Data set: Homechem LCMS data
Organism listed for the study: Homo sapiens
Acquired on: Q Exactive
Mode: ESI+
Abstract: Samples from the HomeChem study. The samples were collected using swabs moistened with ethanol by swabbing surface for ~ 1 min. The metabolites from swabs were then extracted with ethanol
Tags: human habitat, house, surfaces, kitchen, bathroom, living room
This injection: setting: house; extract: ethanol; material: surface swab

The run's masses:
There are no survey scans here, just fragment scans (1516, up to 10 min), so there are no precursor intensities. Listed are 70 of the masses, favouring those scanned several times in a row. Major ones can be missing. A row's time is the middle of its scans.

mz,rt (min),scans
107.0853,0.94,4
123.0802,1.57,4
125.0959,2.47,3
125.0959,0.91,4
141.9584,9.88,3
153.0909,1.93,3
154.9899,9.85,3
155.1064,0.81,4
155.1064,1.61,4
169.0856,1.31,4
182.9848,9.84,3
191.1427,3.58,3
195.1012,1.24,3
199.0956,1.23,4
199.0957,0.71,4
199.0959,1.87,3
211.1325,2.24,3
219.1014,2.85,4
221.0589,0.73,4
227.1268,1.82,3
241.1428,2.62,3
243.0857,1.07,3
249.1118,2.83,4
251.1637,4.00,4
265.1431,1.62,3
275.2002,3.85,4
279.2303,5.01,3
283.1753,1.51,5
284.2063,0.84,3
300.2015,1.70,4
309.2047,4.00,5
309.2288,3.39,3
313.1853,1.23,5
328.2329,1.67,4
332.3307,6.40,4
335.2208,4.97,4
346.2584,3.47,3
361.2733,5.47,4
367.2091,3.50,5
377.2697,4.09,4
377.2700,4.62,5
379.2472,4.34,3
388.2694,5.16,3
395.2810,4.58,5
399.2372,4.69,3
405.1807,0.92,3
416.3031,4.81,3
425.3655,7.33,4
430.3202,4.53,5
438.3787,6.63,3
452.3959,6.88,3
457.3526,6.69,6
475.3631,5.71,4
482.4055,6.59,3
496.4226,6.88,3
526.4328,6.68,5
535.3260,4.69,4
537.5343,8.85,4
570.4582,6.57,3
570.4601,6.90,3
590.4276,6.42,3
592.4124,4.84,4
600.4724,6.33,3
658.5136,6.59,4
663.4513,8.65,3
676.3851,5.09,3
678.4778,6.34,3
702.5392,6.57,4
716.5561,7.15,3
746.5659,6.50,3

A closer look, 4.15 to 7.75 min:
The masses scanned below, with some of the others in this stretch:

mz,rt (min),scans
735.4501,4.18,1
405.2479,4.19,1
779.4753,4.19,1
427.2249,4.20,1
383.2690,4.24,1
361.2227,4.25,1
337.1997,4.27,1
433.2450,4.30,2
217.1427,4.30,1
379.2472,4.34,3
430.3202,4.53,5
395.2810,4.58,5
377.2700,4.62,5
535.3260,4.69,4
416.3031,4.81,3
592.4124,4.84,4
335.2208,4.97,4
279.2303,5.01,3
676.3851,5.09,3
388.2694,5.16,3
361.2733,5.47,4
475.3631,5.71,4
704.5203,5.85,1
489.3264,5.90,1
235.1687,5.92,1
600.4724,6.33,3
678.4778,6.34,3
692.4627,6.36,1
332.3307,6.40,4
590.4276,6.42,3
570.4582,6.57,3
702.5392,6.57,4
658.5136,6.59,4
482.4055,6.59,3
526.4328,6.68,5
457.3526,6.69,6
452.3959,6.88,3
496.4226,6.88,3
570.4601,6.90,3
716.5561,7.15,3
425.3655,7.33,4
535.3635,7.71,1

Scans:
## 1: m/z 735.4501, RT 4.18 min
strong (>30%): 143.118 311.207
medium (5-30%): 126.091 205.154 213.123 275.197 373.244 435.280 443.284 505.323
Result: Small ions: 143.118 C7H15N2O+, 126.091 C7H12NO+.

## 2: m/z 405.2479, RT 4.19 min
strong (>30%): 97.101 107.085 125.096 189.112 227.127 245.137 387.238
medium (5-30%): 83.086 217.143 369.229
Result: Ion formula probably C20H37O8+.
Assigned peaks: m/z 387.238 C20H35O7+ (H2O lost); m/z 245.137 C12H21O5+ (C8H16O3 lost); m/z 227.127 C12H19O4+ (C8H18O4 lost); m/z 217.143 C11H21O4+ (C9H16O4 lost); m/z 189.112 C9H17O4+; m/z 125.096 C8H13O+; m/z 107.085 C8H11+; m/z 97.101 C7H13+; m/z 83.086 C6H11+

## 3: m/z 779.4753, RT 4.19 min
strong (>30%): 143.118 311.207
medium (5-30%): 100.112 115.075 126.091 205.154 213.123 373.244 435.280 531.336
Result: Small ions: 143.118 C7H15N2O+, 126.091 C7H12NO+, 115.075 C6H11O2+, 100.112 C6H14N+.

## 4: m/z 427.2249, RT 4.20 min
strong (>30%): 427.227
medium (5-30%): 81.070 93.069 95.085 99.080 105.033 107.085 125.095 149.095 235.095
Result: Small ions: 107.085 C8H11+, 99.080 C6H11O+, 95.085 C7H11+, 93.069 C7H9+, 81.070 C6H9+. Formula candidates: C21H35N2O5S+ 0.21. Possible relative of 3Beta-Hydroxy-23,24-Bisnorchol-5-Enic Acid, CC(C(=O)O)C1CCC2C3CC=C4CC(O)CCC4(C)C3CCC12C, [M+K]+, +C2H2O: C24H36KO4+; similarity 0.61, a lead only.

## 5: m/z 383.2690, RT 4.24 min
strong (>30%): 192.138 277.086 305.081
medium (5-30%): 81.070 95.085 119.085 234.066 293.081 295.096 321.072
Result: Ion formula probably C24H35N2O2+. This scan alone may not settle the call.
Assigned peaks: m/z 192.138 C12H18NO+ (C12H17NO lost); m/z 119.085 C9H11+; m/z 95.085 C7H11+; m/z 81.070 C6H9+

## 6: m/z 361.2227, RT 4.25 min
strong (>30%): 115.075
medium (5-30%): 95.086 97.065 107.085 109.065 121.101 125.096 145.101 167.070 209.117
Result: Formula candidates: C19H29N4O3+ 0.64; C18H33O7+ 0.20. The first would be C19H28N4O3 as [M+H]+. If C19H29N4O3+: peaks explained: 209.117 C12H17O3+, 167.070 C9H11O3+, 145.101 C11H13+, 125.096 C8H13O+, 121.101 C9H13+, 115.075 C6H11O2+, 109.065 C7H9O+, 107.085 C8H11+, 97.065 C6H9O+, 95.086 C7H11+.

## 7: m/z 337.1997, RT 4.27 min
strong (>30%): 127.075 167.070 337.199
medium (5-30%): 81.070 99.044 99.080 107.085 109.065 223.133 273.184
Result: Ion formula probably C19H29O5+. This scan alone may not settle the call.
Assigned peaks: m/z 337.199 precursor; m/z 273.184 C18H25O2+ (CH2O2 + H2O lost); m/z 223.133 C13H19O3+ (C6H10O2 lost); m/z 167.070 C9H11O3+ (C10H18O2 lost); m/z 127.075 C7H11O2+; m/z 109.065 C7H9O+; m/z 107.085 C8H11+; m/z 99.080 C6H11O+; m/z 99.044 C5H7O2+; m/z 81.070 C6H9+

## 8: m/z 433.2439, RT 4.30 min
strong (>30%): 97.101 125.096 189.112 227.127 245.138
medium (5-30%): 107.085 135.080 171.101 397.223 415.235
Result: Likely magnesium adduct ion: MgC18H39N3O5S+.

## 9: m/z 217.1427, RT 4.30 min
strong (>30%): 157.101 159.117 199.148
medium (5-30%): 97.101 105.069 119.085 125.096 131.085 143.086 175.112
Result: Likely formula C11H20O4 ([M+H]+, ion C11H21O4+). Some main peaks are unassigned, so the spectrum may be mixed.

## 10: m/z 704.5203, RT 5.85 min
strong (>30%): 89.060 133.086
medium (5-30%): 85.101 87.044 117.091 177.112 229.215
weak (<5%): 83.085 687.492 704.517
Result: Ion C38H75NO8P+; neutral C38H74NO8P, RDBE 3; structure open.
Assigned peaks: m/z 704.517 precursor; m/z 687.492 C38H72O8P+ (NH3 lost); m/z 229.215 C14H29O2+; m/z 117.091 C6H13O2+; m/z 87.044 C4H7O2+; m/z 85.101 C6H13+; m/z 83.085 C6H11+

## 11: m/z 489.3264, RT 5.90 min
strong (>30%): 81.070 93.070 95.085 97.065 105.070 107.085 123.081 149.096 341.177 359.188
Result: Small ions: 149.096 C10H13O+, 123.081 C8H11O+, 107.085 C8H11+, 105.070 C8H9+, 97.065 C6H9O+, 95.085 C7H11+, 93.070 C7H9+, 81.070 C6H9+.

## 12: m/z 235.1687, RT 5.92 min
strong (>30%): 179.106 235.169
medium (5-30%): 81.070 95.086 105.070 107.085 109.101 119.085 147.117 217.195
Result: The ion is C15H23O2+.
Assigned peaks: m/z 235.169 precursor; m/z 179.106 C11H15O2+ (C4H8 lost); m/z 147.117 C11H15+ (C4H8O2 lost); m/z 119.085 C9H11+ (C6H12O2 lost); m/z 109.101 C8H13+ (C7H10O2 lost); m/z 107.085 C8H11+ (C7H12O2 lost); m/z 105.070 C8H9+ (C7H14O2 lost); m/z 95.086 C7H11+ (C8H12O2 lost); m/z 81.070 C6H9+ (C9H14O2 lost)

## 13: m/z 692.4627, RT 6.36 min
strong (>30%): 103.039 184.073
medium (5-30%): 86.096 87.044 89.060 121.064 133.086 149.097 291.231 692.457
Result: Precursor ion composition C39H67NO7P+; no structure assigned.
Assigned peaks: m/z 692.457 precursor; m/z 291.231 C19H31O2+; m/z 184.073 C5H15NO4P+; m/z 149.097 C10H13O+; m/z 121.064 C8H9O+; m/z 103.039 C4H7O3+; m/z 87.044 C4H7O2+; m/z 86.096 C5H12N+

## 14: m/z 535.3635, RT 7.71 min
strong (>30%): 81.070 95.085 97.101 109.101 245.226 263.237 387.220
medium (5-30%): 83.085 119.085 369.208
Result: Small ions: 119.085 C9H11+, 109.101 C8H13+, 97.101 C7H13+, 95.085 C7H11+, 83.085 C6H11+, 81.070 C6H9+. Formula candidates: C32H47N4O3+ 0.14.

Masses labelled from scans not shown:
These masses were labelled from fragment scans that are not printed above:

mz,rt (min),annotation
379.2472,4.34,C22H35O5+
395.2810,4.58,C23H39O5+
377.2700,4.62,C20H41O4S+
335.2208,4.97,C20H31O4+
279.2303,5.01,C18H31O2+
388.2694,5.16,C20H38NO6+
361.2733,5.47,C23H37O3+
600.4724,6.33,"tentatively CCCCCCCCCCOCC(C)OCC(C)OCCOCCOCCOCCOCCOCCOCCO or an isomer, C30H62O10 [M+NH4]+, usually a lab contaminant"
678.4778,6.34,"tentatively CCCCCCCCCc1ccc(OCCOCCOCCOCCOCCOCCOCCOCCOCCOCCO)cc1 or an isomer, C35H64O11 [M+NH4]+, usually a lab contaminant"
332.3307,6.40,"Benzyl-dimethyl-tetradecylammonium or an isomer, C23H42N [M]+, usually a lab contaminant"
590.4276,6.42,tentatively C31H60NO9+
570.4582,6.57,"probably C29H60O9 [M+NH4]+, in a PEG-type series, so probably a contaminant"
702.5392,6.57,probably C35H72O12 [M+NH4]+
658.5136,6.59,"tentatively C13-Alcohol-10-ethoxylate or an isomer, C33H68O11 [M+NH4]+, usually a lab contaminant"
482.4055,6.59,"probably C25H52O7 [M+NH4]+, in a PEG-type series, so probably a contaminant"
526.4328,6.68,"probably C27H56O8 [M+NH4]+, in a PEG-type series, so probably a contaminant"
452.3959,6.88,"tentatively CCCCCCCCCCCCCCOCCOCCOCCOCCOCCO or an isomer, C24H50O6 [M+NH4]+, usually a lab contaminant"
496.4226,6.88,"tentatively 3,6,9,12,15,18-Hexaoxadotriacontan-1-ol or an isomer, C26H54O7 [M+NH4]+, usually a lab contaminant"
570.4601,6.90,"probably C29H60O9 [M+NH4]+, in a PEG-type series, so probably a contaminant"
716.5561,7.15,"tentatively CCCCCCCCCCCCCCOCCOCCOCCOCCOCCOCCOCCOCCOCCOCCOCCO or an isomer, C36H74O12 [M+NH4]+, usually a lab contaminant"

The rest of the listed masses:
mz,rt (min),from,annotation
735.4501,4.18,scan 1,unknown
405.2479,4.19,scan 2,tentatively C20H37O8+
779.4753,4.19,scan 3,unknown
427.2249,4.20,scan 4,unknown
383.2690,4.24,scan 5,tentatively C24H35N2O2+
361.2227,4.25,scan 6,unknown
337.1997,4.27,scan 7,tentatively C19H29O5+
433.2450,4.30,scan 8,probably a magnesium adduct ion
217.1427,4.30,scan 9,probably C11H20O4 [M+H]+ (the spectrum may be mixed)
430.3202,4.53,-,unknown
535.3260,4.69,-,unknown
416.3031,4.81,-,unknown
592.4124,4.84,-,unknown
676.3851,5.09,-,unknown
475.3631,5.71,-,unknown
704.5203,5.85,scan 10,C38H75NO8P+
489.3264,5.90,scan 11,unknown
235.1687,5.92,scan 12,C15H23O2+
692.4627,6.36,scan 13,C39H67NO7P+
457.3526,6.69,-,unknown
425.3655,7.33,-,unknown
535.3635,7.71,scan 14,unknown